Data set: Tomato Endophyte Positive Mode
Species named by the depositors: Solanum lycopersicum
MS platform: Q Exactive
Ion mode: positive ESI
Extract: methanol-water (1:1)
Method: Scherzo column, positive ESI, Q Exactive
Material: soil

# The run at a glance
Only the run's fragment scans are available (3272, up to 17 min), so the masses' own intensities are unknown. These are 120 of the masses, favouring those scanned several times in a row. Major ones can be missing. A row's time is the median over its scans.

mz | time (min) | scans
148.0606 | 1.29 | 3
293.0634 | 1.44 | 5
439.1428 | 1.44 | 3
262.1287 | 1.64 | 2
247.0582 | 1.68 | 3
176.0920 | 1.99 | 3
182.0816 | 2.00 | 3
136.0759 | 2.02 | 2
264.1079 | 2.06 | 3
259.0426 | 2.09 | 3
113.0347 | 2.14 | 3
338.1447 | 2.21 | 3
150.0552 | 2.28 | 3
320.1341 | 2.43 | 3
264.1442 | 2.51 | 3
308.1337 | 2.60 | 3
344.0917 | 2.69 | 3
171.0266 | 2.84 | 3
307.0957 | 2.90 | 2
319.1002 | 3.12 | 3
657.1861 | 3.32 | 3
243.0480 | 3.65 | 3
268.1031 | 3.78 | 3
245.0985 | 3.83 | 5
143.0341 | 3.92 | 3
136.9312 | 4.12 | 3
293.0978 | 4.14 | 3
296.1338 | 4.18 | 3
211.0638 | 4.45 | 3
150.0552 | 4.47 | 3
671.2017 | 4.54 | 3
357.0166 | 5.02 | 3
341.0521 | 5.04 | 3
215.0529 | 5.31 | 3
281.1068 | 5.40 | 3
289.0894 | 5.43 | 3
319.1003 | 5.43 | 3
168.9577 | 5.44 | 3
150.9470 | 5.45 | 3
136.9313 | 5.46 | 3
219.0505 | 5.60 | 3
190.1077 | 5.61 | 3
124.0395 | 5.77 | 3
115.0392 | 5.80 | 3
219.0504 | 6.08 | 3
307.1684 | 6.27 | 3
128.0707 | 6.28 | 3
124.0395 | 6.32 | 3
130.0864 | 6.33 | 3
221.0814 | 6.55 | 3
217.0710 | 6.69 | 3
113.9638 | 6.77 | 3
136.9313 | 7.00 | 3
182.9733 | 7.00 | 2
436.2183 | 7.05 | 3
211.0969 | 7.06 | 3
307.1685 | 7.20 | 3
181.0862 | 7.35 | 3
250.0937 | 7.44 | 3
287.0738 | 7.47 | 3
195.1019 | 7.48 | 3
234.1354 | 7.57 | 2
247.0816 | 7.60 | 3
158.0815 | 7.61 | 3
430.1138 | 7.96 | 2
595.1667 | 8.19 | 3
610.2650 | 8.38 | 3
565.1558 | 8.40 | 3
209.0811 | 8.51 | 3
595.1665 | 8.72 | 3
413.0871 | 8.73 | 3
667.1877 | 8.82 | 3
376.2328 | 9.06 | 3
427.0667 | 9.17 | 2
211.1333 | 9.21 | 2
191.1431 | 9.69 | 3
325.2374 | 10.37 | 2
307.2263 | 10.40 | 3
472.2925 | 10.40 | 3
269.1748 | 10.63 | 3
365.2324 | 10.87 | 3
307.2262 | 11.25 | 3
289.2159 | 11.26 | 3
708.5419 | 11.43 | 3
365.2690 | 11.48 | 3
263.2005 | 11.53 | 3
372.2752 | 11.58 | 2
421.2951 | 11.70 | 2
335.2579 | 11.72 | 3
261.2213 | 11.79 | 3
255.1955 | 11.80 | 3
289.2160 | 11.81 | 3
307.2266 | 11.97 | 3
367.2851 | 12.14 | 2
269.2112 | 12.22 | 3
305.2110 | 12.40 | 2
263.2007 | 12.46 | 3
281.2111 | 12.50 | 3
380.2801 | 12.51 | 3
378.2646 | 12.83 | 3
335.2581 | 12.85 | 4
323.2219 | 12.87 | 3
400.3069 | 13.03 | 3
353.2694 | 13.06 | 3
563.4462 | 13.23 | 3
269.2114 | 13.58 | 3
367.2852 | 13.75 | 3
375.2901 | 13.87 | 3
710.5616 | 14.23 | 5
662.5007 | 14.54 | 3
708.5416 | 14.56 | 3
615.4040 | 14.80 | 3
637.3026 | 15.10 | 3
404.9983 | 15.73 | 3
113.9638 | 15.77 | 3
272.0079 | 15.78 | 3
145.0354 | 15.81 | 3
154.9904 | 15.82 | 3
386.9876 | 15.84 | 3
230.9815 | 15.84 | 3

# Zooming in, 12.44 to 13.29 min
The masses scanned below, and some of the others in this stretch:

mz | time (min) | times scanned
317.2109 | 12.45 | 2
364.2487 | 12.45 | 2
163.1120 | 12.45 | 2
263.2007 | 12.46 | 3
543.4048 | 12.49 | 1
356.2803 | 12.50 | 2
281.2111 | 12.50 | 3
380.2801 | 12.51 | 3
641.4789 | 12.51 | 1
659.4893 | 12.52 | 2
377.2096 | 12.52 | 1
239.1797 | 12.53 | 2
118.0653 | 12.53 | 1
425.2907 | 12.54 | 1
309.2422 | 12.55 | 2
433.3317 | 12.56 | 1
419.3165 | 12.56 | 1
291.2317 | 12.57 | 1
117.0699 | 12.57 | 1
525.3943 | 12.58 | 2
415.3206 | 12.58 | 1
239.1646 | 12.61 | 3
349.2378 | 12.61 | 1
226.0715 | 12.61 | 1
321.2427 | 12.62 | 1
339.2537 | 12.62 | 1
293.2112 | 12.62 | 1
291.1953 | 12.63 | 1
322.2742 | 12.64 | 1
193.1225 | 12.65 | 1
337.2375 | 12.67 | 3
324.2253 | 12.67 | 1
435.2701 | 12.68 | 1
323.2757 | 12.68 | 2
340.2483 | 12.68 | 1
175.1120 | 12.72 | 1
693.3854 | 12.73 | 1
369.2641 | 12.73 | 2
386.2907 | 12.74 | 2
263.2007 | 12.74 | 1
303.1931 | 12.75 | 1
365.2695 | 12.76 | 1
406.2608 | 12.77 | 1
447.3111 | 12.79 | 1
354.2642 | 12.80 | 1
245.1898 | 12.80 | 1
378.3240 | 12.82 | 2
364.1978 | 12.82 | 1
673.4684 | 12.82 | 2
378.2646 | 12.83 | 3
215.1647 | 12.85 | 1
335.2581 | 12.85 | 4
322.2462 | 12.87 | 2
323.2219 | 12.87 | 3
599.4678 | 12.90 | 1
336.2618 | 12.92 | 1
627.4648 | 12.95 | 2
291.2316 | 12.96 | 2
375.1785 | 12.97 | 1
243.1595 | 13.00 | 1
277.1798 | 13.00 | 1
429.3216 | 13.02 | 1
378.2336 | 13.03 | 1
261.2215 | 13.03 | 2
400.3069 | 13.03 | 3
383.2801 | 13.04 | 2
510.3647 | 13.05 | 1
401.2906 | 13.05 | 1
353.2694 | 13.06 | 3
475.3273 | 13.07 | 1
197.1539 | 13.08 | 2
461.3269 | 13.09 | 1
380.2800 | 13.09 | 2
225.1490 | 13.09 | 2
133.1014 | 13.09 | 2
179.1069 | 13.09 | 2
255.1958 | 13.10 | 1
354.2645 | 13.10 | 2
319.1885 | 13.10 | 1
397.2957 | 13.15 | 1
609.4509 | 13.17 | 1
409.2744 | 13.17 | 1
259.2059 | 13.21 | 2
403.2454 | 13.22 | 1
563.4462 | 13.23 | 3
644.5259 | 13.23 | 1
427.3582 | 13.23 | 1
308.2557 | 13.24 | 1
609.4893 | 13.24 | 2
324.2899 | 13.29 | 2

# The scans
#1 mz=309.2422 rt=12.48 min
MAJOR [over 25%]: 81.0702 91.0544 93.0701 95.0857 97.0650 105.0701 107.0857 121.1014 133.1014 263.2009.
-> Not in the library, but it fragments like FA 18:2 offset by +27.9949 = +CO. 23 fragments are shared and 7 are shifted. So [M+H]+ of C19H32O3. The scaffold is a hypothesis.
Assigned peaks:
  m/z 107.0857 C8H11+
  m/z 105.0701 C8H9+
  m/z 97.0650 C6H9O+
  m/z 95.0857 C7H11+
  m/z 93.0701 C7H9+
  m/z 91.0544 C7H7+
  m/z 81.0702 C6H9+

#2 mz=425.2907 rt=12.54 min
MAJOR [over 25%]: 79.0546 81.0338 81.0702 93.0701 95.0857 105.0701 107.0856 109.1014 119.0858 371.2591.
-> Likely formula C24H40O6 ([M+H]+, ion C24H41O6+). (p = 0.79).
Assigned peaks:
  m/z 371.2591 C24H35O3+ (loss of 3 H2O)
  m/z 119.0858 C9H11+
  m/z 109.1014 C8H13+
  m/z 107.0856 C8H11+
  m/z 105.0701 C8H9+
  m/z 95.0857 C7H11+
  m/z 93.0701 C7H9+
  m/z 81.0702 C6H9+
  m/z 81.0338 C5H5O+
  m/z 79.0546 C6H7+

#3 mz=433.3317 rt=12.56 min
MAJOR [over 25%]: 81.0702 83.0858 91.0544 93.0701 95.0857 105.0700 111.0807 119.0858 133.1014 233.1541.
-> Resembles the [M+H-H2O]+ spectrum of a known compound (CCOC(=O)CCC(C)C1CCC2C3CCC4CC(O)CCC4(C)C3CC(O)C12C, m/z 403.3207); the precursor differs by +CH2O. 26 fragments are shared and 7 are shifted. That gives C27H45O4+. Treat the relationship as a lead only.
Assigned peaks:
  m/z 119.0858 C9H11+
  m/z 111.0807 C7H11O+
  m/z 105.0700 C8H9+
  m/z 95.0857 C7H11+
  m/z 93.0701 C7H9+
  m/z 91.0544 C7H7+
  m/z 83.0858 C6H11+
  m/z 81.0702 C6H9+

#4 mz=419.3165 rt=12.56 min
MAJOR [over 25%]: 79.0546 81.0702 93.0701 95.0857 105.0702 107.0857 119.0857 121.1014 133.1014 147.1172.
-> Ion formula C26H43O4+; adduct and structure open. (p = 0.99).
Assigned peaks:
  m/z 147.1172 C11H15+
  m/z 119.0857 C9H11+
  m/z 107.0857 C8H11+
  m/z 105.0702 C8H9+
  m/z 95.0857 C7H11+
  m/z 93.0701 C7H9+
  m/z 81.0702 C6H9+
  m/z 79.0546 C6H7+

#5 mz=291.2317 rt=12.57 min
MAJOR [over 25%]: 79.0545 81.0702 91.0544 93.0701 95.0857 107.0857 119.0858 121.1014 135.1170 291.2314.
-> Appears at about the same time as scan 1, and together they fit one molecule, C19H32O3, as [M+H]+ there and [M+H-H2O]+ here. The ion is then C19H31O2+.
Assigned peaks:
  m/z 291.2314 C19H31O2+ precursor
  m/z 135.1170 C10H15+
  m/z 119.0858 C9H11+
  m/z 107.0857 C8H11+
  m/z 95.0857 C7H11+
  m/z 93.0701 C7H9+
  m/z 91.0544 C7H7+
  m/z 81.0702 C6H9+
  m/z 79.0545 C6H7+

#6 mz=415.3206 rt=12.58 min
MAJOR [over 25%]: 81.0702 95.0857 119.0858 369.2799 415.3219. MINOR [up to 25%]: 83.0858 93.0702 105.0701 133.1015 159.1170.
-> Ion formula C27H43O3+; adduct and structure open. (p = 0.99).
Assigned peaks:
  m/z 415.3219 C27H43O3+ precursor
  m/z 369.2799 C25H37O2+ (loss of C2H6O)
  m/z 159.1170 C12H15+
  m/z 119.0858 C9H11+
  m/z 105.0701 C8H9+
  m/z 95.0857 C7H11+
  m/z 93.0702 C7H9+
  m/z 83.0858 C6H11+
  m/z 81.0702 C6H9+

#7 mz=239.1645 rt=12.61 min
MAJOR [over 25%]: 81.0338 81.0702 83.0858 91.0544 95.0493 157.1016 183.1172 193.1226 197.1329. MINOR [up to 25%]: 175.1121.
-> Ion formula C14H23O3+; adduct and structure open. (p = 1.00).
Assigned peaks:
  m/z 193.1226 C12H17O2+ (loss of C2H6O)
  m/z 175.1121 C12H15O+
  m/z 157.1016 C12H13+
  m/z 95.0493 C6H7O+
  m/z 91.0544 C7H7+
  m/z 83.0858 C6H11+
  m/z 81.0702 C6H9+
  m/z 81.0338 C5H5O+

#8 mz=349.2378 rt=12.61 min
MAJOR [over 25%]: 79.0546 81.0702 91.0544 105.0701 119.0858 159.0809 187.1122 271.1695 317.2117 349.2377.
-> Ion formula C21H33O4+; adduct and structure open. (p = 1.00).
Assigned peaks:
  m/z 349.2377 C21H33O4+ precursor
  m/z 317.2117 C20H29O3+ (loss of CH4O)
  m/z 271.1695 C18H23O2+
  m/z 187.1122 C13H15O+
  m/z 159.0809 C11H11O+
  m/z 119.0858 C9H11+
  m/z 105.0701 C8H9+
  m/z 91.0544 C7H7+
  m/z 81.0702 C6H9+
  m/z 79.0546 C6H7+

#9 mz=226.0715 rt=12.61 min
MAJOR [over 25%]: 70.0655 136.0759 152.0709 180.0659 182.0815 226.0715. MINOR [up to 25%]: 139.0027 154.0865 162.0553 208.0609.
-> Likely formula C10H11NO5 ([M+H]+, ion C10H12NO5+). (p = 0.86).
Assigned peaks:
  m/z 226.0715 C10H12NO5+ precursor
  m/z 208.0609 C10H10NO4+ (loss of H2O)
  m/z 182.0815 C9H12NO3+ (loss of CO2)
  m/z 180.0659 C9H10NO3+ (loss of CH2O2)
  m/z 162.0553 C9H8NO2+ (loss of CH2O2 + H2O)
  m/z 154.0865 C8H12NO2+ (loss of C2O3)
  m/z 152.0709 C8H10NO2+ (loss of C2H2O3)
  m/z 136.0759 C8H10NO+ (loss of C2H2O4)
  m/z 70.0655 C4H8N+

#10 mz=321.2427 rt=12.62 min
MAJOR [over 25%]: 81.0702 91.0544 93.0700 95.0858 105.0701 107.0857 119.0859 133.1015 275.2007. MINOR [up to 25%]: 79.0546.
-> Ion formula C20H33O3+; adduct and structure open. (p = 1.00).
Assigned peaks:
  m/z 275.2007 C18H27O2+ (loss of C2H6O)
  m/z 119.0859 C9H11+
  m/z 107.0857 C8H11+
  m/z 105.0701 C8H9+
  m/z 95.0858 C7H11+
  m/z 93.0700 C7H9+
  m/z 91.0544 C7H7+
  m/z 81.0702 C6H9+
  m/z 79.0546 C6H7+

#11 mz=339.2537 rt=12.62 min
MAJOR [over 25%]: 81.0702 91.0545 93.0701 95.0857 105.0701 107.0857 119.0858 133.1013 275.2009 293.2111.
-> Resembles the [M+H-H2O]+ spectrum of FA 18:2;O3 (m/z 311.2217); the precursor differs by +C2H4. 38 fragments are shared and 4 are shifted. Ion formula C20H35O4+. Likely change: C2H4 more (chain two carbons longer, or two methyls).
Assigned peaks:
  m/z 293.2111 C18H29O3+ (loss of C2H6O)
  m/z 275.2009 C18H27O2+
  m/z 119.0858 C9H11+
  m/z 107.0857 C8H11+
  m/z 105.0701 C8H9+
  m/z 95.0857 C7H11+
  m/z 93.0701 C7H9+
  m/z 91.0545 C7H7+
  m/z 81.0702 C6H9+

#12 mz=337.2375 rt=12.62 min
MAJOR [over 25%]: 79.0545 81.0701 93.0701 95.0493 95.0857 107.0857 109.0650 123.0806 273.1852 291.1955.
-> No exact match. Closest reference: FA 18:3;O2 ([M+H-H2O]+ 293.2111), shifted by +44.0262 (+C2H4O). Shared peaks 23, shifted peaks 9. Ion formula C20H33O4+. The link is tentative.
Assigned peaks:
  m/z 123.0806 C8H11O+
  m/z 109.0650 C7H9O+
  m/z 107.0857 C8H11+
  m/z 95.0857 C7H11+
  m/z 95.0493 C6H7O+
  m/z 93.0701 C7H9+
  m/z 81.0701 C6H9+
  m/z 79.0545 C6H7+

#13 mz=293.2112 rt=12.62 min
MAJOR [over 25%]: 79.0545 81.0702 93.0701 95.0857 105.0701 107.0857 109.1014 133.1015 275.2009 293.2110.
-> Ion formula C18H29O3+; adduct and structure open. (p = 1.00). Likely class: Fatty Acyls.
Assigned peaks:
  m/z 293.2110 C18H29O3+ precursor
  m/z 275.2009 C18H27O2+ (loss of H2O)
  m/z 109.1014 C8H13+
  m/z 107.0857 C8H11+
  m/z 105.0701 C8H9+
  m/z 95.0857 C7H11+
  m/z 93.0701 C7H9+
  m/z 81.0702 C6H9+
  m/z 79.0545 C6H7+

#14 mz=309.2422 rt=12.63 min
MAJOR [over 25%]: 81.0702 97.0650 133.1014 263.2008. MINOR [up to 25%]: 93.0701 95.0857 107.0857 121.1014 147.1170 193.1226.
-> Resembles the [M+H]+ spectrum of FA 18:3 ethyl ester (m/z 307.2632); the precursor differs by +O -CH2. (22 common, 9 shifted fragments) So [M+H]+ of C19H32O3. The scaffold is a hypothesis.
Assigned peaks:
  m/z 263.2008 C17H27O2+ (loss of C2H6O)
  m/z 193.1226 C12H17O2+
  m/z 147.1170 C11H15+
  m/z 107.0857 C8H11+
  m/z 97.0650 C6H9O+
  m/z 95.0857 C7H11+
  m/z 93.0701 C7H9+
  m/z 81.0702 C6H9+

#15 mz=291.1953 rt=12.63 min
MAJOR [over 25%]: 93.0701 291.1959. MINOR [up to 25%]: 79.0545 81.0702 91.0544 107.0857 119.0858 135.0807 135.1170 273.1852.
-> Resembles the [M+H-H2O]+ spectrum of FA 18:4+1O (CCC=CCC1C(=O)C=CC1CCCCCCCC(=O)O, m/z 275.2006); the precursor differs by +O. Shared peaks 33, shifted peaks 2. Ion formula C18H27O3+. Likely change: an extra oxygen (hydroxylated or oxidized form). The scaffold is a hypothesis.
Assigned peaks:
  m/z 291.1959 C18H27O3+ precursor
  m/z 273.1852 C18H25O2+ (loss of H2O)
  m/z 135.1170 C10H15+
  m/z 135.0807 C9H11O+
  m/z 119.0858 C9H11+
  m/z 107.0857 C8H11+
  m/z 93.0701 C7H9+
  m/z 91.0544 C7H7+
  m/z 81.0702 C6H9+
  m/z 79.0545 C6H7+

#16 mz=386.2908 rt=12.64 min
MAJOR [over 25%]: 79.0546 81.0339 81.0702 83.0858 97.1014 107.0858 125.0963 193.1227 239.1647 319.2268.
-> Ion formula C21H40NO5+; adduct and structure open. (p = 0.99).
Assigned peaks:
  m/z 319.2268 C20H31O3+
  m/z 239.1647 C14H23O3+
  m/z 193.1227 C12H17O2+
  m/z 125.0963 C8H13O+
  m/z 107.0858 C8H11+
  m/z 97.1014 C7H13+
  m/z 83.0858 C6H11+
  m/z 81.0702 C6H9+
  m/z 81.0339 C5H5O+
  m/z 79.0546 C6H7+

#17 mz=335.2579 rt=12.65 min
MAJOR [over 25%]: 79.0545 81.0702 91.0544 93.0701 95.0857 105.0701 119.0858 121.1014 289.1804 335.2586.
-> Ion formula C21H35O3+; adduct and structure open. (p = 0.99).
Assigned peaks:
  m/z 335.2586 C21H35O3+ precursor
  m/z 119.0858 C9H11+
  m/z 105.0701 C8H9+
  m/z 95.0857 C7H11+
  m/z 93.0701 C7H9+
  m/z 91.0544 C7H7+
  m/z 81.0702 C6H9+
  m/z 79.0545 C6H7+

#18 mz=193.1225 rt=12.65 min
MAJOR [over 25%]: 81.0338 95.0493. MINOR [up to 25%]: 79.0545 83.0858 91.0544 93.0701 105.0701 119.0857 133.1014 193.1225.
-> Ion formula C12H17O2+; adduct and structure open. Possibly formed in the source. (p = 1.00).
Assigned peaks:
  m/z 193.1225 C12H17O2+ precursor
  m/z 119.0857 C9H11+ (loss of C3H6O2)
  m/z 105.0701 C8H9+ (loss of C4H8O2)
  m/z 95.0493 C6H7O+ (loss of C6H10O)
  m/z 93.0701 C7H9+
  m/z 91.0544 C7H7+
  m/z 83.0858 C6H11+
  m/z 81.0338 C5H5O+
  m/z 79.0545 C6H7+

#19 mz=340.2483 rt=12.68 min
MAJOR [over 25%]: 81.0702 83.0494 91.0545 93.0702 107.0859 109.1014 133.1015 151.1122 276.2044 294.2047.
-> Ion formula C19H34NO4+; adduct and structure open. (p = 1.00).
Assigned peaks:
  m/z 151.1122 C10H15O+
  m/z 109.1014 C8H13+
  m/z 107.0859 C8H11+
  m/z 93.0702 C7H9+
  m/z 91.0545 C7H7+
  m/z 83.0494 C5H7O+
  m/z 81.0702 C6H9+

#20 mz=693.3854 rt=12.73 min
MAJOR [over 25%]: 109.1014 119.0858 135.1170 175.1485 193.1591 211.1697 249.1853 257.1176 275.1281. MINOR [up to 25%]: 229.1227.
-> Tentative formulas, best first: C37H57O12+ 0.73. The first would be C37H56O12 as [M+H]+. If C37H57O12+: peaks explained: 275.1281 C16H19O4+, 257.1176 C16H17O3+, 249.1853 C16H25O2+, 229.1227 C15H17O2+, 211.1697 C13H23O2+, 193.1591 C13H21O+, 175.1485 C13H19+, 135.1170 C10H15+, 119.0858 C9H11+, 109.1014 C8H13+.

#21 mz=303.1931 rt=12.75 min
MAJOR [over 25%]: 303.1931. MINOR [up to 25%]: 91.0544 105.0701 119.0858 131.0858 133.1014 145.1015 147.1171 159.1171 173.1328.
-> Likely formula C17H28O3 ([M+Na]+, ion C17H28NaO3+). (p = 0.77).
Assigned peaks:
  m/z 303.1931 C17H28NaO3+ precursor
  m/z 173.1328 C13H17+
  m/z 159.1171 C12H15+
  m/z 147.1171 C11H15+
  m/z 145.1015 C11H13+
  m/z 131.0858 C10H11+
  m/z 119.0858 C9H11+
  m/z 105.0701 C8H9+
  m/z 91.0544 C7H7+

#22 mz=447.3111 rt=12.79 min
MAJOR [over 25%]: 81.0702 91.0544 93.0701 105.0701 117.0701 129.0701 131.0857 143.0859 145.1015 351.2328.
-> Ion formula C27H43O5+; adduct and structure open. (p = 0.97).
Assigned peaks:
  m/z 351.2328 C24H31O2+
  m/z 145.1015 C11H13+
  m/z 143.0859 C11H11+
  m/z 131.0857 C10H11+
  m/z 129.0701 C10H9+
  m/z 117.0701 C9H9+
  m/z 105.0701 C8H9+
  m/z 93.0701 C7H9+
  m/z 91.0544 C7H7+
  m/z 81.0702 C6H9+

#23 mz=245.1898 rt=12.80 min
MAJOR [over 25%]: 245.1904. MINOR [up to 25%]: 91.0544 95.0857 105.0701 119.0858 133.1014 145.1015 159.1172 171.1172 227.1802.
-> Appears at about the same time as scan 21, and together they fit one molecule, C17H28O3, as [M+Na]+ there and [M+H-2H2O]+ here. The ion is then C17H25O+.
Assigned peaks:
  m/z 245.1904 C17H25O+ precursor
  m/z 227.1802 C17H23+ (loss of H2O)
  m/z 171.1172 C13H15+ (loss of C4H10O)
  m/z 159.1172 C12H15+ (loss of C5H10O)
  m/z 145.1015 C11H13+
  m/z 119.0858 C9H11+
  m/z 105.0701 C8H9+
  m/z 95.0857 C7H11+
  m/z 91.0544 C7H7+

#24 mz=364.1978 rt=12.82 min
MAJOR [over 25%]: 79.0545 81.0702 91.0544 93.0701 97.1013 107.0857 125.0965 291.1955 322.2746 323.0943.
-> Fragments with one fitting formula: 125.0965 C8H13O+, 107.0857 C8H11+, 97.1013 C7H13+, 93.0701 C7H9+, 91.0544 C7H7+, 81.0702 C6H9+, 79.0545 C6H7+. Often a marker: 91.0544 (benzyl or tropylium); isomers are possible.

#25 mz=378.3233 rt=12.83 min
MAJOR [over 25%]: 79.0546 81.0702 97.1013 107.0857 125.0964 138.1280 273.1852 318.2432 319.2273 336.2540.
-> Tentative composition C28H41+. The selected precursor is its M+1 isotope peak.

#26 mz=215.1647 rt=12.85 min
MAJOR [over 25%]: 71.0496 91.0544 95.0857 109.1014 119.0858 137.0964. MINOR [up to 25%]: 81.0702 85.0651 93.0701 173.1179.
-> Likely formula C12H22O3 ([M+H]+, ion C12H23O3+). (p = 0.96).
Assigned peaks:
  m/z 173.1179 C9H17O3+ (loss of C3H6)
  m/z 137.0964 C9H13O+
  m/z 119.0858 C9H11+
  m/z 109.1014 C8H13+
  m/z 95.0857 C7H11+
  m/z 93.0701 C7H9+
  m/z 91.0544 C7H7+
  m/z 85.0651 C5H9O+
  m/z 81.0702 C6H9+
  m/z 71.0496 C4H7O+
Candidates for C12H22O3 [M+H]+, with the chance of each:
  propyl 9-oxononanoate, CCCOC(=O)CCCCCCCC=O, p=0.09
  propyl 8-oxononanoate, CCCOC(=O)CCCCCCC(C)=O, p=0.05
  not listed, p=0.86

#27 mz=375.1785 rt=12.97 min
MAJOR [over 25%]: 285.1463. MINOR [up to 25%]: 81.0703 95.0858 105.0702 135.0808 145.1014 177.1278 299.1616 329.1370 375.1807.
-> Likely formula C19H28O6 ([M+Na]+, ion C19H28NaO6+). (p = 0.94).
Assigned peaks:
  m/z 375.1807 C19H28NaO6+ precursor
  m/z 329.1370 C17H22NaO5+ (loss of C2H6O)
  m/z 299.1616 C17H24NaO3+ (loss of C2H4O3)
  m/z 285.1463 C16H22NaO3+ (loss of C3H6O3)
  m/z 177.1278 C12H17O+
  m/z 145.1014 C11H13+
  m/z 135.0808 C9H11O+
  m/z 105.0702 C8H9+
  m/z 95.0858 C7H11+
  m/z 81.0703 C6H9+

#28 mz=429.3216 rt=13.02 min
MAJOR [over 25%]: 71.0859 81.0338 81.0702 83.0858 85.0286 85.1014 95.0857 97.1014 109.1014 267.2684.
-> Ion formula C24H45O6+; adduct and structure open. (p = 0.97).
Assigned peaks:
  m/z 267.2684 C18H35O+
  m/z 109.1014 C8H13+
  m/z 97.1014 C7H13+
  m/z 95.0857 C7H11+
  m/z 85.1014 C6H13+
  m/z 85.0286 C4H5O2+
  m/z 83.0858 C6H11+
  m/z 81.0702 C6H9+
  m/z 81.0338 C5H5O+
  m/z 71.0859 C5H11+

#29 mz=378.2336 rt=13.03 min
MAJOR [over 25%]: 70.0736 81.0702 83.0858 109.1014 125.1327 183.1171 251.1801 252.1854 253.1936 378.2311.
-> Fragments with one fitting formula: 125.1327 C9H17+, 109.1014 C8H13+, 83.0858 C6H11+, 81.0702 C6H9+.

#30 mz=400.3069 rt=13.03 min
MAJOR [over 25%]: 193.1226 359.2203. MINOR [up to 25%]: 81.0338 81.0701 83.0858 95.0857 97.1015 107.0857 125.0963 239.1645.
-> Likely formula C22H38O5 ([M+NH4]+, ion C22H42NO5+). (p = 0.77).
Assigned peaks:
  m/z 239.1645 C14H23O3+
  m/z 193.1226 C12H17O2+
  m/z 125.0963 C8H13O+
  m/z 107.0857 C8H11+
  m/z 97.1015 C7H13+
  m/z 95.0857 C7H11+
  m/z 83.0858 C6H11+
  m/z 81.0701 C6H9+
  m/z 81.0338 C5H5O+

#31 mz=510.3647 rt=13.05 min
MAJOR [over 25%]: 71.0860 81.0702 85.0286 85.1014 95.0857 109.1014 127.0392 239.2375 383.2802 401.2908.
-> Likely formula C25H48O9 ([M+NH4]+, ion C25H52NO9+). (p = 0.92).
Assigned peaks:
  m/z 401.2908 C22H41O6+
  m/z 383.2802 C22H39O5+
  m/z 239.2375 C16H31O+
  m/z 127.0392 C6H7O3+
  m/z 109.1014 C8H13+
  m/z 95.0857 C7H11+
  m/z 85.1014 C6H13+
  m/z 85.0286 C4H5O2+
  m/z 81.0702 C6H9+
  m/z 71.0860 C5H11+
Candidates for C25H48O9 [M+NH4]+, with the chance of each:
  CCCCCCCCCCCCCCCC(=O)OCC1OC(OCC(O)CO)C(O)C(O)C1O, p=0.14
  CCCCCCCCCCCCCCCC(=O)OCC1OC(OC(CO)CO)C(O)C(O)C1O (in silico), p=0.03
  not listed, p=0.83

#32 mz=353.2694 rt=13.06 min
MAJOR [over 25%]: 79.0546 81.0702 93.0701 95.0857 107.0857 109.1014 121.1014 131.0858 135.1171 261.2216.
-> A weak lead: MG 18:3, C21H36O4, [M+H]+. (p = 0.57).
Assigned peaks:
  m/z 261.2216 C18H29O+ (loss of C3H8O3)
  m/z 135.1171 C10H15+
  m/z 131.0858 C10H11+
  m/z 109.1014 C8H13+
  m/z 107.0857 C8H11+
  m/z 95.0857 C7H11+
  m/z 93.0701 C7H9+
  m/z 81.0702 C6H9+
  m/z 79.0546 C6H7+

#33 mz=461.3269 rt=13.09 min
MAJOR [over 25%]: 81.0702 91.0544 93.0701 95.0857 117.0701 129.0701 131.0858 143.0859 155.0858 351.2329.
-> Tentative composition C28H45O5+. (p = 0.77).
Assigned peaks:
  m/z 155.0858 C12H11+
  m/z 143.0859 C11H11+
  m/z 131.0858 C10H11+
  m/z 129.0701 C10H9+
  m/z 117.0701 C9H9+
  m/z 95.0857 C7H11+
  m/z 93.0701 C7H9+
  m/z 91.0544 C7H7+
  m/z 81.0702 C6H9+

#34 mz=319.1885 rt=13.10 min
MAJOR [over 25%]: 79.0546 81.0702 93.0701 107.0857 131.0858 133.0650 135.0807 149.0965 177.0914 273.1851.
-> Fragments with one fitting formula: 149.0965 C10H13O+, 135.0807 C9H11O+, 107.0857 C8H11+, 93.0701 C7H9+, 81.0702 C6H9+, 79.0546 C6H7+. Tentative formulas, best first: C17H28NaO4+ 0.19.

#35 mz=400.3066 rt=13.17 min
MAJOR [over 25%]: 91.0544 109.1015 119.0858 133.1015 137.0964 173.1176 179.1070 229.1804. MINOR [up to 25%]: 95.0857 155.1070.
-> Tentative composition C22H42NO5+. This ion alone may not settle the call. (p = 0.86).
Assigned peaks:
  m/z 229.1804 C13H25O3+
  m/z 179.1070 C11H15O2+
  m/z 173.1176 C9H17O3+
  m/z 155.1070 C9H15O2+
  m/z 137.0964 C9H13O+
  m/z 119.0858 C9H11+
  m/z 109.1015 C8H13+
  m/z 95.0857 C7H11+
  m/z 91.0544 C7H7+

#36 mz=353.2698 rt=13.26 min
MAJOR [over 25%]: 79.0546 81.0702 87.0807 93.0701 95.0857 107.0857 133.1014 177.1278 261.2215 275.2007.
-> Likely formula C21H36O4 ([M+H]+, ion C21H37O4+). (p = 0.88).
Assigned peaks:
  m/z 275.2007 C18H27O2+
  m/z 261.2215 C18H29O+ (loss of C3H8O3)
  m/z 177.1278 C12H17O+
  m/z 107.0857 C8H11+
  m/z 95.0857 C7H11+
  m/z 93.0701 C7H9+
  m/z 87.0807 C5H11O+
  m/z 81.0702 C6H9+
  m/z 79.0546 C6H7+

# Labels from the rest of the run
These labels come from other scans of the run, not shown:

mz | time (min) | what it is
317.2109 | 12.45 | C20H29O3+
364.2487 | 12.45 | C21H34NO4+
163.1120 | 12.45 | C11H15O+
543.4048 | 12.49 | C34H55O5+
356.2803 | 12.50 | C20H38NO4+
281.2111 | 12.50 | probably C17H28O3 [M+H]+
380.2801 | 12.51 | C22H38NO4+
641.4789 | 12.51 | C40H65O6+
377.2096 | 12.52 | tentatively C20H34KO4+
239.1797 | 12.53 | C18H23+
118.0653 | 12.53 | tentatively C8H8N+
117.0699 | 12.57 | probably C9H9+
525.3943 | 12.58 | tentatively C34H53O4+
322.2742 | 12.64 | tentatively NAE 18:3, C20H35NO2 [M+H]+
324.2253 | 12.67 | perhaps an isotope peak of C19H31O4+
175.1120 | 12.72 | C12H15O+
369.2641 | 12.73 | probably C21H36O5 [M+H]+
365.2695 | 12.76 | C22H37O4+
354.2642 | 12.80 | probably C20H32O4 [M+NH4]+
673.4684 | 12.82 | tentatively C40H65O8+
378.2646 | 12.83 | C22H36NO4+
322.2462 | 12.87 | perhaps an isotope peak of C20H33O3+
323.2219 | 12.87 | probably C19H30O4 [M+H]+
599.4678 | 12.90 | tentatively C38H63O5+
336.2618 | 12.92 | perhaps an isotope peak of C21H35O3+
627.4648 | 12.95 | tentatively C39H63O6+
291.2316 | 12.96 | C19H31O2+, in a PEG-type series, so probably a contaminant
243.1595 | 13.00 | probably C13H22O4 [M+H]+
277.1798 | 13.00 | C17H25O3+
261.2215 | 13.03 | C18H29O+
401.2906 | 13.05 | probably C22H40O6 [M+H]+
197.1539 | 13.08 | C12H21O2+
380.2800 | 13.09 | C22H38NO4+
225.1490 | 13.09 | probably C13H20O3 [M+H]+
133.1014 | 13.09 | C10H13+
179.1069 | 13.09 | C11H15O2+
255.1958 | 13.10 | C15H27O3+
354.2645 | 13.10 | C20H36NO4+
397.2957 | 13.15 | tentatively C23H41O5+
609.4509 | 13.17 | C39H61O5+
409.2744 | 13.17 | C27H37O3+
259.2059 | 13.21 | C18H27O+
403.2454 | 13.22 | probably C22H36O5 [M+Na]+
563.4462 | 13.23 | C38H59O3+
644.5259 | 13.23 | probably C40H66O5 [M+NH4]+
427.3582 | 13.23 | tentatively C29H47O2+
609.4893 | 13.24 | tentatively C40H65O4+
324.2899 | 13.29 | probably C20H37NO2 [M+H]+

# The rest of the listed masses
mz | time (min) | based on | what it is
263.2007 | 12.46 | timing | probably [M+H-H2O]+ of the molecule that gives 281.2111 (C17H28O3)
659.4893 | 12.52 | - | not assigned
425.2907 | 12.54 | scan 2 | probably C24H40O6 [M+H]+
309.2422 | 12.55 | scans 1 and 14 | probably C19H32O3 [M+H]+
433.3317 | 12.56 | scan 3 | C27H45O4+
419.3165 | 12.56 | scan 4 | C26H43O4+
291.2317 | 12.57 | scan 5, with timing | probably [M+H-H2O]+ of the molecule that gives 309.2422 (C19H32O3)
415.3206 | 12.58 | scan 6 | C27H43O3+
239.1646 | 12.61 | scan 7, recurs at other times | C14H23O3+ (perhaps background, or a peak's tail)
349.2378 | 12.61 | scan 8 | C21H33O4+
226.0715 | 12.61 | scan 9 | probably C10H11NO5 [M+H]+
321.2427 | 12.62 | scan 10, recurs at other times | C20H33O3+ (perhaps background, or a peak's tail)
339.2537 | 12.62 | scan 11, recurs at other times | C20H35O4+ (perhaps background, or a peak's tail)
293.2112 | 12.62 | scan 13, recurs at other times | C18H29O3+ (perhaps background, or a peak's tail)
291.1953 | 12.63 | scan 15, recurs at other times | C18H27O3+ (perhaps background, or a peak's tail)
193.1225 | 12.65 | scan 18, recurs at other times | C12H17O2+ (perhaps background, or a peak's tail)
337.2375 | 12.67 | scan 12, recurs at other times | C20H33O4+ (perhaps background, or a peak's tail)
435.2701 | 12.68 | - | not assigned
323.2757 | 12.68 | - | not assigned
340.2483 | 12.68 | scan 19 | C19H34NO4+
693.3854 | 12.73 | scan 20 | not assigned
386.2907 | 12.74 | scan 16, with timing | probably [M+NH4]+ of the molecule that gives 369.2641 (C21H36O5)
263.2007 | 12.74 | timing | probably [M+H-H2O]+ of the molecule that gives 303.1931 (C17H28O3)
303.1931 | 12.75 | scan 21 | probably C17H28O3 [M+Na]+
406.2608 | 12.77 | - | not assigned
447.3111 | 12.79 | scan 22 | C27H43O5+
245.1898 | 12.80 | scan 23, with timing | probably [M+H-2H2O]+ of the molecule that gives 303.1931 (C17H28O3)
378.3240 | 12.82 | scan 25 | perhaps an isotope peak of C28H41+
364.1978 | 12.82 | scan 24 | not assigned
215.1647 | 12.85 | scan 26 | probably C12H22O3 [M+H]+
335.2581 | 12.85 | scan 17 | C21H35O3+, in a PEG-type series, so probably a contaminant
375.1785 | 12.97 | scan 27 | probably C19H28O6 [M+Na]+
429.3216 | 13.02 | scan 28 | C24H45O6+
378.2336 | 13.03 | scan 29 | not assigned
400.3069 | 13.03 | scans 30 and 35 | probably C22H38O5 [M+NH4]+
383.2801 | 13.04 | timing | probably [M+H]+ of the molecule that gives 400.3069 (C22H38O5)
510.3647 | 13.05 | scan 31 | probably C25H48O9 [M+NH4]+
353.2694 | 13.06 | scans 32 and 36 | tentatively MG 18:3, C21H36O4 [M+H]+
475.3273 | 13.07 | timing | probably [M+H-H2O]+ of the molecule that gives 510.3647 (C25H48O9)
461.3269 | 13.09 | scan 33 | tentatively C28H45O5+
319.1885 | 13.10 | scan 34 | not assigned
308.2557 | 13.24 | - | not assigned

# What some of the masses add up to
- At 12.50 min, 2 masses probably come from one molecule, C17H28O3: 281.2111 [M+H]+ and 263.2007 [M+H-H2O]+.
- At 12.55 min, 2 masses probably come from one molecule, C19H32O3: 309.2422 [M+H]+ and 291.2317 [M+H-H2O]+.
- At 12.73 min, 2 masses probably come from one molecule, C21H36O5: 369.2641 [M+H]+ and 386.2907 [M+NH4]+.
- At 12.75 min, 3 masses probably come from one molecule, C17H28O3: 303.1931 [M+Na]+, 263.2007 [M+H-H2O]+ and 245.1898 [M+H-2H2O]+.
- At 13.03 min, 2 masses probably come from one molecule, C22H38O5: 400.3069 [M+NH4]+ and 383.2801 [M+H]+.
- At 13.05 min, 2 masses probably come from one molecule, C25H48O9: 510.3647 [M+NH4]+ and 475.3273 [M+H-H2O]+.